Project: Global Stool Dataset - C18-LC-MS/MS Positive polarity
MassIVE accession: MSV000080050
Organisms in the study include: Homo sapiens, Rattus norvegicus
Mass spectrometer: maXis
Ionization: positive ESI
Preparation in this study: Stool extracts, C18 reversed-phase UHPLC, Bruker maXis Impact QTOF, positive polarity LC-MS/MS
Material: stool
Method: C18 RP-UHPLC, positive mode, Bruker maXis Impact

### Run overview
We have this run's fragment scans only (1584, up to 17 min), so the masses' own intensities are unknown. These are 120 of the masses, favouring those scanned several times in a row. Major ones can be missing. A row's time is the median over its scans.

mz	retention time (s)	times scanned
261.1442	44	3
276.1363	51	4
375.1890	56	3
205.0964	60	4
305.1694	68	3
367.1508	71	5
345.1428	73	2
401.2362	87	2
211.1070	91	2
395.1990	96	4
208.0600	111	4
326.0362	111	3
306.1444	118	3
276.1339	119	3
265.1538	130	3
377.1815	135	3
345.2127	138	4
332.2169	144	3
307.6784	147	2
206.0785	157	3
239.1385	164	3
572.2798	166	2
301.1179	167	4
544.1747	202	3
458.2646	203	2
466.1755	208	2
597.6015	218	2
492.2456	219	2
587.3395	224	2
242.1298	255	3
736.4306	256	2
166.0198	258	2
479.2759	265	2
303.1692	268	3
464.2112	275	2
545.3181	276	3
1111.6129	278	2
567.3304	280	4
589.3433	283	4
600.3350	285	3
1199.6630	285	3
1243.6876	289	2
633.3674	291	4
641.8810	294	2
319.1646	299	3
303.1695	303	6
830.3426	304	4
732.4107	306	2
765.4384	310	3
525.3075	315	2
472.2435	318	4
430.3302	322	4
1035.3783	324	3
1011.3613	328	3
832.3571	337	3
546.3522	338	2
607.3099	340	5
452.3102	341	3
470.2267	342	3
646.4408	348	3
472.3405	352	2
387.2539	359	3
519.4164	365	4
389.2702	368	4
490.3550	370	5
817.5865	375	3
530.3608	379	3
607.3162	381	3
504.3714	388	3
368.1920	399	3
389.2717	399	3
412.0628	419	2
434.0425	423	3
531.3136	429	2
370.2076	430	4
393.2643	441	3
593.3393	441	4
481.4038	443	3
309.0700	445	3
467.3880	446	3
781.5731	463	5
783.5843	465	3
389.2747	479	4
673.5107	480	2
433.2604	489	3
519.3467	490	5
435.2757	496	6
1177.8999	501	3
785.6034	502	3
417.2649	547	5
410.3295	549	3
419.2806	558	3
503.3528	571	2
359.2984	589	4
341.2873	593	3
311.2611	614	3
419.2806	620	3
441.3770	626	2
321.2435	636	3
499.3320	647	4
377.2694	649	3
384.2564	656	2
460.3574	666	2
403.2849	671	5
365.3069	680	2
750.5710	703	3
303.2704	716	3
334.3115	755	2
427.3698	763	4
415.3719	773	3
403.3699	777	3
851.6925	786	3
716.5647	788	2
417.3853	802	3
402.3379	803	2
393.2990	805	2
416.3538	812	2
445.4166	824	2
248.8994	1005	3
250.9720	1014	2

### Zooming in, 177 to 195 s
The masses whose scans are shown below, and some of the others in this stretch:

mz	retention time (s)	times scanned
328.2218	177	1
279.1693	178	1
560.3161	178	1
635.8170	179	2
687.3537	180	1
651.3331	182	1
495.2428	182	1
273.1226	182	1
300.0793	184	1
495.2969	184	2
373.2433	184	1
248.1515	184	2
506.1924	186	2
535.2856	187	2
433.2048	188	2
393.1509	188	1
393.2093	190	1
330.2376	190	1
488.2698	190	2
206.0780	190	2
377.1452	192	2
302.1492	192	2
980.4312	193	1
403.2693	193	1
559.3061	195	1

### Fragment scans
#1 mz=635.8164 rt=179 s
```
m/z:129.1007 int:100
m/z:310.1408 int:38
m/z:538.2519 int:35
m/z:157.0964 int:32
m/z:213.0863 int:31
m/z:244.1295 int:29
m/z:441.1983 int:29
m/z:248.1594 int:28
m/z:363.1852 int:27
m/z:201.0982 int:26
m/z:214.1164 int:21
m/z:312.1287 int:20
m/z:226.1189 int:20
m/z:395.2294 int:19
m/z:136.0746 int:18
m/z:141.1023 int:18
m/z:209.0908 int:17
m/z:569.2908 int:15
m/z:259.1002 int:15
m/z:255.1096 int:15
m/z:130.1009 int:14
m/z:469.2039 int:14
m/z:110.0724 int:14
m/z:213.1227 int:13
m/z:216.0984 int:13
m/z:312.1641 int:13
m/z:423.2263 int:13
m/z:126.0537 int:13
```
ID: Not annotated.

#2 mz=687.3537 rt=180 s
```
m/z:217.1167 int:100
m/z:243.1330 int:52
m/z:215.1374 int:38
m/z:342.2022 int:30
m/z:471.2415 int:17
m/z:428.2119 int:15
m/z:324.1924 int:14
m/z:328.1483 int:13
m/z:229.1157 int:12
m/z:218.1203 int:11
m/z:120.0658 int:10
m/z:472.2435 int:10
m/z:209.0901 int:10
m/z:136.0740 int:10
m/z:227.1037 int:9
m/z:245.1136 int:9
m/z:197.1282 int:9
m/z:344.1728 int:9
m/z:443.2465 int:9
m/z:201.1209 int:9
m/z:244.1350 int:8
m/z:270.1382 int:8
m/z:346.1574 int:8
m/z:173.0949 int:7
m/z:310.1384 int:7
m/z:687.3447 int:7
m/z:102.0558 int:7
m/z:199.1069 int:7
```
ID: Fragments with one fitting formula: 120.0658 C4H10NO3+, 102.0558 C4H8NO2+.

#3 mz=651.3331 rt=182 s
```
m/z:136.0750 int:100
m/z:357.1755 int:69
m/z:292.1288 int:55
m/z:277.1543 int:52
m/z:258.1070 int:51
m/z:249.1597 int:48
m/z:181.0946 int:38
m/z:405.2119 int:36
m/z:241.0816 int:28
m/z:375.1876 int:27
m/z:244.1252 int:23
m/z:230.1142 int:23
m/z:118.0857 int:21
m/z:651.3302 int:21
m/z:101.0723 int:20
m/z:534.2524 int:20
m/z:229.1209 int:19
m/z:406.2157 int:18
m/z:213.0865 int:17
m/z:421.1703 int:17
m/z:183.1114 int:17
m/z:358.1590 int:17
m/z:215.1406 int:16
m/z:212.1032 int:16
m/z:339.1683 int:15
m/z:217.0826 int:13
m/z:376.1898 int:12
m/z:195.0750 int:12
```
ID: Fragments with one fitting formula: 118.0857 C5H12NO2+, 101.0723 C4H9N2O+.

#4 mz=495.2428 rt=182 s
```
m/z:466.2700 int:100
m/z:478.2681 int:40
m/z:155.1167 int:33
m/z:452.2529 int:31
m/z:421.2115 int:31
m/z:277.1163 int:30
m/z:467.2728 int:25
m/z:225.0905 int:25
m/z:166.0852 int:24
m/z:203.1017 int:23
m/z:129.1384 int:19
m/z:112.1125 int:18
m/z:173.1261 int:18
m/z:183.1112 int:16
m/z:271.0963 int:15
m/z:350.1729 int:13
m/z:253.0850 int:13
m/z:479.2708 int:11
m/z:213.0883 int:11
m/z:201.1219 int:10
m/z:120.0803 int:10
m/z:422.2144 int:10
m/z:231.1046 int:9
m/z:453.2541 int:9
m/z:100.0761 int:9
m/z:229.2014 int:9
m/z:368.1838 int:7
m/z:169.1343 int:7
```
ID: Fragments with one fitting formula: 129.1384 C7H17N2+, 112.1125 C7H14N+.

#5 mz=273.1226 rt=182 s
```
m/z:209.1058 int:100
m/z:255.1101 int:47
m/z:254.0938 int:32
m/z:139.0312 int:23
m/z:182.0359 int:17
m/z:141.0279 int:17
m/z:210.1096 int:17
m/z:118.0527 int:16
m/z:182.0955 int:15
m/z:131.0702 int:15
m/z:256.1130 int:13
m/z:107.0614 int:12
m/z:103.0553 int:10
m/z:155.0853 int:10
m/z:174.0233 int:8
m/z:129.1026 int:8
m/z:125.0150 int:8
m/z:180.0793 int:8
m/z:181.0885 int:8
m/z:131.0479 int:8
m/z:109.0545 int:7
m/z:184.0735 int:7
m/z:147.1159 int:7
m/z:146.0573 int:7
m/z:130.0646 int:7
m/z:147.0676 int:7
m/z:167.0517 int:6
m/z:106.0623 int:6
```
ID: Composition C15H17N2O3+; not identified further. A better scan would help confirm this.
Peak assignments:
182.0955: C13H12N+ (loss of C2H5NO3)
155.0853: C12H11+ (loss of C3H6N2O3)
131.0702: C6H11O3+ (loss of C9H6N2)
130.0646: C9H8N+ (loss of C6H9NO3)
107.0614: C6H7N2+ (loss of C9H10O3)
103.0553: C8H7+ (loss of C7H10N2O3)

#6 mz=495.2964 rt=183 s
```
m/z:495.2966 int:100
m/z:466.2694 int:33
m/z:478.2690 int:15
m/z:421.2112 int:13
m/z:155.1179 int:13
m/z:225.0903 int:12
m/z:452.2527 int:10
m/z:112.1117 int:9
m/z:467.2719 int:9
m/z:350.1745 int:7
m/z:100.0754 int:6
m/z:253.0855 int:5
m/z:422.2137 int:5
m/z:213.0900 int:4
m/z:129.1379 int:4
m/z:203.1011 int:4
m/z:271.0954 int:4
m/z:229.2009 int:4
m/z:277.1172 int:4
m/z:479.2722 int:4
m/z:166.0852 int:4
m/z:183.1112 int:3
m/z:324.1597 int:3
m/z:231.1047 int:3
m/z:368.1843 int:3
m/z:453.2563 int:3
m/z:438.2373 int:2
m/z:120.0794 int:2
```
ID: Likely formula C28H38N4O4 ([M+H]+, ion C28H39N4O4+). Likely class: Macrolactams.
Peak assignments:
495.2966: C28H39N4O4+ precursor
478.2690: C28H36N3O4+ (loss of NH3)
466.2694: C27H36N3O4+ (loss of CH3N)
452.2527: C26H34N3O4+ (loss of C2H5N)
438.2373: C25H32N3O4+ (loss of C3H7N)
421.2112: C25H29N2O4+ (loss of C3H10N2)
368.1843: C22H26NO4+ (loss of C6H13N3)
350.1745: C22H24NO3+ (loss of C6H15N3O)
324.1597: C20H22NO3+ (loss of C8H17N3O)
277.1172: C14H17N2O4+
183.1112: C4H15N4O4+
155.1179: C8H15N2O+
129.1379: C7H17N2+
112.1117: C7H14N+
100.0754: C5H10NO+
Candidates for C28H38N4O4 [M+H]+, with the chance of each:
O=C1CC2NCCCNCCCCN(CCCN1)C(=O)CCc1ccc(O)c(c1)Oc1ccc2cc1 (in silico) (0.17)
other (0.83)

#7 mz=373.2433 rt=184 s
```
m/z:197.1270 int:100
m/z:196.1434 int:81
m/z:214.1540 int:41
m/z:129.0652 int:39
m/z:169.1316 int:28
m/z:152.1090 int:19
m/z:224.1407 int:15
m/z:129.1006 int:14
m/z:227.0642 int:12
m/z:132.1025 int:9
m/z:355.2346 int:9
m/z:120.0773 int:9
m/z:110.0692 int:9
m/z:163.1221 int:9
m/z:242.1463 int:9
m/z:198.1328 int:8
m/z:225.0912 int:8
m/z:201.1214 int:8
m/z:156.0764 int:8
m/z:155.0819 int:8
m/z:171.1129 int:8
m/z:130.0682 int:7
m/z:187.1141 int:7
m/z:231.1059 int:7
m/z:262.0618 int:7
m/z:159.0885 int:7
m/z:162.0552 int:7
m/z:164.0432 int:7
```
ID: Likely formula C17H32N4O5 ([M+H]+, ion C17H33N4O5+).
Peak assignments:
355.2346: C17H31N4O4+ (loss of H2O)
224.1407: C11H18N3O2+ (loss of C6H15NO3)
214.1540: C10H20N3O2+ (loss of C7H13NO3)
197.1270: C5H17N4O4+ (loss of C12H16O)
196.1434: C10H18N3O+ (loss of C7H15NO4)
187.1141: C13H15O+
171.1129: C8H15N2O2+
163.1221: C10H15N2+
162.0552: C9H8NO2+
159.0885: C5H11N4O2+
156.0764: C6H10N3O2+
155.0819: C7H11N2O2+
152.1090: C9H14NO+
132.1025: C6H14NO2+
129.0652: C5H9N2O2+
120.0773: C3H10N3O2+

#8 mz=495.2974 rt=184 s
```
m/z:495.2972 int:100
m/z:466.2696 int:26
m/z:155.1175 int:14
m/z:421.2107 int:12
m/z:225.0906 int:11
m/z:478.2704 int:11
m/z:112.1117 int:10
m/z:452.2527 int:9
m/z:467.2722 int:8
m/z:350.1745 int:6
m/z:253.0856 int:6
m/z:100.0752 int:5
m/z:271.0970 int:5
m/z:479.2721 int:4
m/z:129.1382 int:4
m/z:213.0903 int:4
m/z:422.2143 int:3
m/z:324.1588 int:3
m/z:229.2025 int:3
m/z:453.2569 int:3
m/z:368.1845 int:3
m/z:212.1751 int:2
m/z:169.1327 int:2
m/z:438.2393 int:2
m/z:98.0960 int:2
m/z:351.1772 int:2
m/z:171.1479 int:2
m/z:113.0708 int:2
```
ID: Likely formula C28H38N4O4 ([M+H]+, ion C28H39N4O4+). Likely class: Macrolactams.
Peak assignments:
495.2972: C28H39N4O4+ precursor
478.2704: C28H36N3O4+ (loss of NH3)
466.2696: C27H36N3O4+ (loss of CH3N)
452.2527: C26H34N3O4+ (loss of C2H5N)
438.2393: C25H32N3O4+ (loss of C3H7N)
421.2107: C25H29N2O4+ (loss of C3H10N2)
368.1845: C22H26NO4+ (loss of C6H13N3)
350.1745: C22H24NO3+ (loss of C6H15N3O)
324.1588: C20H22NO3+ (loss of C8H17N3O)
229.2025: C11H25N4O+
212.1751: C11H22N3O+
169.1327: C9H17N2O+
155.1175: C8H15N2O+
129.1382: C7H17N2+
113.0708: C5H9N2O+
112.1117: C7H14N+
100.0752: C5H10NO+
98.0960: C6H12N+
Candidates for C28H38N4O4 [M+H]+, with the chance of each:
O=C1CC2NCCCNCCCCN(CCCN1)C(=O)CCc1ccc(O)c(c1)Oc1ccc2cc1 (in silico) (0.17)
other (0.83)

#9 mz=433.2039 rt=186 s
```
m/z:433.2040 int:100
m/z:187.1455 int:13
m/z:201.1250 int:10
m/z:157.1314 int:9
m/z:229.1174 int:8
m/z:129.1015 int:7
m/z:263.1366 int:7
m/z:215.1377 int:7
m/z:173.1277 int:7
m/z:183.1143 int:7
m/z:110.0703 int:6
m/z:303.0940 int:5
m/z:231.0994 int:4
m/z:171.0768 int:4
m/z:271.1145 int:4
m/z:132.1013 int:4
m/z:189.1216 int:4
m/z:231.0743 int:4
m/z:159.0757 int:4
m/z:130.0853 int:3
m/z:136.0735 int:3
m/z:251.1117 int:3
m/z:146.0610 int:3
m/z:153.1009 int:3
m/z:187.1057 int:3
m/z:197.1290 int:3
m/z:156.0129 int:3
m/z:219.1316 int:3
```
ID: Not annotated.

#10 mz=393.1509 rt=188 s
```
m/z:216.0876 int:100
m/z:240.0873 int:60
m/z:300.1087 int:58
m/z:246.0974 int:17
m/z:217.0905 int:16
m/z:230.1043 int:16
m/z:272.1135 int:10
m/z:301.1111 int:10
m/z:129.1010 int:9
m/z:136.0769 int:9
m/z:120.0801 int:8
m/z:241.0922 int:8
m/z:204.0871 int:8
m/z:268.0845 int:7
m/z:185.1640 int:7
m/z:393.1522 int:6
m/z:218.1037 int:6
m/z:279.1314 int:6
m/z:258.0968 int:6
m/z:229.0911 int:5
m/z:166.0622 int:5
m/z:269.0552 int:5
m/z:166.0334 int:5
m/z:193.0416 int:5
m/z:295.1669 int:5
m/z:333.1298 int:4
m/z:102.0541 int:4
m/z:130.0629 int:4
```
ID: [M+H]+ of C16H20N6O6; best candidate, uncertain: COC(=O)NC(C(=O)OC)C(O)Cc1c(C)nc2n(C)c3nc[nH]c3c(=O)n12.
Peak assignments:
393.1522: C16H21N6O6+ precursor
333.1298: C14H17N6O4+ (loss of C2H4O2)
300.1087: C14H14N5O3+ (loss of C2H7NO3)
166.0622: C7H8N3O2+
136.0769: C8H10NO+
120.0801: C8H10N+
Candidates for C16H20N6O6 [M+H]+, with the chance of each:
COC(=O)NC(C(=O)OC)C(O)Cc1c(C)nc2n(C)c3nc[nH]c3c(=O)n12 (0.63)
COC(=O)NC(CC(O)c1c(C)nc2n(C)c3nc[nH]c3c(=O)n12)C(=O)OC (in silico) (0.03)
other (0.34)

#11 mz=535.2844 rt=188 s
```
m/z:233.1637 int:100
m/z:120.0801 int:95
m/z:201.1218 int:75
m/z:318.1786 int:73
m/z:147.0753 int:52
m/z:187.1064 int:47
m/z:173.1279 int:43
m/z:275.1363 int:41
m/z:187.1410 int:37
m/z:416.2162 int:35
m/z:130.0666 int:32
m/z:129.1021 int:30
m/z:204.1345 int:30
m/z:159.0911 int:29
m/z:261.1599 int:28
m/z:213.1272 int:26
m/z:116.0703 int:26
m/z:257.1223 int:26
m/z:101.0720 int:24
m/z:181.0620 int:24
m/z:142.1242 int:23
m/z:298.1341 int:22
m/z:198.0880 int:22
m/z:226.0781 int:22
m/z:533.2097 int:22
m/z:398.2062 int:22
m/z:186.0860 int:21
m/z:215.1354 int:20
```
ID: Fragments with one fitting formula: 142.1242 C8H16NO+, 130.0666 C9H8N+, 116.0703 C5H10NO2+, 101.0720 C4H9N2O+.

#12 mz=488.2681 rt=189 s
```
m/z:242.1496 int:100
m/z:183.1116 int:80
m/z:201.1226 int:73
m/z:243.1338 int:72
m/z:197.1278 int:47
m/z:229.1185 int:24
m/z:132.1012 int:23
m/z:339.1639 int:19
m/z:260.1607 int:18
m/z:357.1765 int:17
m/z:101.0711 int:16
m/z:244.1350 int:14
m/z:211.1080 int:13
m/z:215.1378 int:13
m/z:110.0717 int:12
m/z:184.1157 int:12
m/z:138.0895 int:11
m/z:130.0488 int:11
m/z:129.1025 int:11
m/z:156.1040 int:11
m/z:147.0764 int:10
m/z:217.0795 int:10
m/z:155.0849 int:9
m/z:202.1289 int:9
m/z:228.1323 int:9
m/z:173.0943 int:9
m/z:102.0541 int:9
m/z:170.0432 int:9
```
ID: Fragments with one fitting formula: 156.1040 C8H14NO2+, 102.0541 C4H8NO2+, 101.0711 C4H9N2O+.

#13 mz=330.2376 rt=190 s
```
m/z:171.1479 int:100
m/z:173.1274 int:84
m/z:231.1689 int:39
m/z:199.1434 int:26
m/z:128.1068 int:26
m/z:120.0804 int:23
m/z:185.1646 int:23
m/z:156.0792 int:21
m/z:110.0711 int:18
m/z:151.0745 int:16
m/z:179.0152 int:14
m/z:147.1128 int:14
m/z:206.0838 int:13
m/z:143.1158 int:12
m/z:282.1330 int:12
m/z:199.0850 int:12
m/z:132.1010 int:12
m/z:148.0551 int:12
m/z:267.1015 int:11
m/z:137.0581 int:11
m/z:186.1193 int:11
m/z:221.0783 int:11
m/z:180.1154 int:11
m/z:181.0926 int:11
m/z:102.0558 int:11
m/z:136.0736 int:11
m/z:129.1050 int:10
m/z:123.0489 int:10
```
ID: Composition C16H32N3O4+; not identified further. A better scan would help confirm this.

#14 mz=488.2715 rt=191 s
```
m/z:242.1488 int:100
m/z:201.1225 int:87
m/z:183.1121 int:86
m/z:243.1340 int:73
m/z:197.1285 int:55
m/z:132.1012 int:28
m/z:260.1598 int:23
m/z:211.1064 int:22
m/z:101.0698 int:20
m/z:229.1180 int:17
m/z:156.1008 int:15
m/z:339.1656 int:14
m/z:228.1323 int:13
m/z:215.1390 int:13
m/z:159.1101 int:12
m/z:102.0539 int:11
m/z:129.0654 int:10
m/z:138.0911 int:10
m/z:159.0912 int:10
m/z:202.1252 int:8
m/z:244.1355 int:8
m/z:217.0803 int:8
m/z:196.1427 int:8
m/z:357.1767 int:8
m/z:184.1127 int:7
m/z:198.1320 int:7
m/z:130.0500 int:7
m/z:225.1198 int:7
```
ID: Likely formula C21H37N5O8 ([M+H]+, ion C21H38N5O8+). A better scan would help confirm this.
Peak assignments:
357.1767: C15H25N4O6+ (loss of C6H13NO2)
339.1656: C15H23N4O5+ (loss of C6H15NO3)
260.1598: C11H22N3O4+
243.1340: C11H19N2O4+
228.1323: C5H18N5O5+
225.1198: C6H17N4O5+
215.1390: C10H19N2O3+
197.1285: C10H17N2O2+
196.1427: C5H18N5O3+
159.0912: C10H11N2+
138.0911: C8H12NO+
130.0500: C5H8NO3+
129.0654: C5H9N2O2+

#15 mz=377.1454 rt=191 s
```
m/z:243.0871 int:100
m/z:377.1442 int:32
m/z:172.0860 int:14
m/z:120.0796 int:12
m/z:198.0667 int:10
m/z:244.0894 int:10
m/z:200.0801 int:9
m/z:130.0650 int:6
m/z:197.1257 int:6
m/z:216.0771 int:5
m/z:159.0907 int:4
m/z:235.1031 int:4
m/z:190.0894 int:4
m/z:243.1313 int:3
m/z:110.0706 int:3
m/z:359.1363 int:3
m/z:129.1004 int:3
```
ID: [M+H]+ of C17H20N4O6, probably Riboflavin, Cc1cc2nc3c(=O)[nH]c(=O)nc-3n(CC(O)C(O)C(O)CO)c2cc1C.
Peak assignments:
377.1442: C17H21N4O6+ precursor
216.0771: C11H10N3O2+ (loss of C6H11NO4)
198.0667: C11H8N3O+ (loss of C6H13NO5)
172.0860: C10H10N3+
130.0650: C9H8N+
Candidates for C17H20N4O6 [M+H]+, with the chance of each:
Riboflavin, Cc1cc2nc3c(=O)[nH]c(=O)nc-3n(CC(O)C(O)C(O)CO)c2cc1C (0.89)
other (0.11)

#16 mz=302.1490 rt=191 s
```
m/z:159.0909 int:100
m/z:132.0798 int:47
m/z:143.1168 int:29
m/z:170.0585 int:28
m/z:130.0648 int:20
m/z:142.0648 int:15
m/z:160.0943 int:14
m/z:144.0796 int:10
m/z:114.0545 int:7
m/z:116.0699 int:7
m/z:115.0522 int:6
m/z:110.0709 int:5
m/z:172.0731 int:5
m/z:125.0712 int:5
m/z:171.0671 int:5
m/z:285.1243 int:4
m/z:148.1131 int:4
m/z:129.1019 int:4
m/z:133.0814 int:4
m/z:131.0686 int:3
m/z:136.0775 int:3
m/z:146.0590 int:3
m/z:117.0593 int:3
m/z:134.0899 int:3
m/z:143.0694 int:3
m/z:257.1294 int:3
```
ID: Likely trp-pro, NC(Cc1c[nH]c2ccccc12)C(=O)N1CCCC1C(=O)O or a close isomer (C16H19N3O3, [M+H]+).
Peak assignments:
285.1243: C16H17N2O3+ (loss of NH3)
172.0731: C6H10N3O3+ (loss of C10H10)
159.0909: C10H11N2+ (loss of C6H9NO3)
148.1131: C10H14N+ (loss of C6H6N2O3)
142.0648: C10H8N+ (loss of C6H12N2O3)
130.0648: C9H8N+ (loss of C7H12N2O3)
125.0712: C6H9N2O+ (loss of C10H11NO2)
116.0699: C5H10NO2+ (loss of C11H10N2O)
115.0522: C4H7N2O2+ (loss of C12H13NO)
114.0545: C5H8NO2+ (loss of C11H12N2O)
110.0709: C5H8N3+ (loss of C11H12O3)

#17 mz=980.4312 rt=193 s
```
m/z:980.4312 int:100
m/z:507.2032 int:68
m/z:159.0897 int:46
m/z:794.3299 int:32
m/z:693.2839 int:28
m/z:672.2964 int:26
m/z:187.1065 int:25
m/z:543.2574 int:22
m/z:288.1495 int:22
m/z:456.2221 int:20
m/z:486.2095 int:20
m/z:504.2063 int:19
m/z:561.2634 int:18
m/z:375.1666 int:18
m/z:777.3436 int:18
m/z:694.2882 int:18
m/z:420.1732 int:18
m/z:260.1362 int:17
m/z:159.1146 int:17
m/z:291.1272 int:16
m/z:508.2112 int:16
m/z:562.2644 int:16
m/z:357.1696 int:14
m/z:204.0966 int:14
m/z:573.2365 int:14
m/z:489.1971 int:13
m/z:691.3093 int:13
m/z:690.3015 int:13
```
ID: Neutral losses: C8H13NO5 to 777.3436.

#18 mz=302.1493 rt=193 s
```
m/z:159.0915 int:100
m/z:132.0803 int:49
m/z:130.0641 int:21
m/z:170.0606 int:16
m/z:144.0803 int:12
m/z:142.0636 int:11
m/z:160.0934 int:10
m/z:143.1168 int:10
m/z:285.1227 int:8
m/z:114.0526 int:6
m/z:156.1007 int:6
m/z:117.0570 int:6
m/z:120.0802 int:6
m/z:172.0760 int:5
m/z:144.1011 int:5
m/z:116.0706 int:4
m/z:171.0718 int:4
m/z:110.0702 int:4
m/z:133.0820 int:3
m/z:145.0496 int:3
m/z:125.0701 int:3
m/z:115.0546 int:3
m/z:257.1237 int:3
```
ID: Likely trp-pro, NC(Cc1c[nH]c2ccccc12)C(=O)N1CCCC1C(=O)O or a close isomer (C16H19N3O3, [M+H]+). Likely class: Carboxylic acids and derivatives.
Peak assignments:
285.1227: C16H17N2O3+ (loss of NH3)
172.0760: C11H10NO+ (loss of C5H10N2O2)
170.0606: C11H8NO+ (loss of C5H12N2O2)
159.0915: C10H11N2+ (loss of C6H9NO3)
144.1011: C7H14NO2+ (loss of C9H6N2O)
144.0803: C10H10N+ (loss of C6H10N2O3)
132.0803: C9H10N+ (loss of C7H10N2O3)
120.0802: C8H10N+ (loss of C8H10N2O3)
116.0706: C5H10NO2+ (loss of C11H10N2O)

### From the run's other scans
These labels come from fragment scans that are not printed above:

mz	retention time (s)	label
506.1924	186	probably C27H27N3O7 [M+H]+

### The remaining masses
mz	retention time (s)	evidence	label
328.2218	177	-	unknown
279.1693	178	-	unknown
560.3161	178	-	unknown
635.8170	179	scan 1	unknown
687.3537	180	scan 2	unknown
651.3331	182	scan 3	unknown
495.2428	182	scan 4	unknown
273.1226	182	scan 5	probably C15H17N2O3+
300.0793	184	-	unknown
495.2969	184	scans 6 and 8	probably C28H38N4O4 [M+H]+
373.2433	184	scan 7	probably C17H32N4O5 [M+H]+
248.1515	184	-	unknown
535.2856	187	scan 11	unknown
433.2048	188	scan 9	unknown
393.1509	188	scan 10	tentatively COC(=O)NC(C(=O)OC)C(O)Cc1c(C)nc2n(C)c3nc[nH]c3c(=O)n12, C16H20N6O6 [M+H]+
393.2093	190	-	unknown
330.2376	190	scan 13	probably C16H32N3O4+
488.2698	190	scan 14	probably C21H37N5O8 [M+H]+
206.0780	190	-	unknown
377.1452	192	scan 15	likely Riboflavin, C17H20N4O6 [M+H]+
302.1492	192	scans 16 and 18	likely trp-pro or an isomer, C16H19N3O3 [M+H]+
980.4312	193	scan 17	unknown
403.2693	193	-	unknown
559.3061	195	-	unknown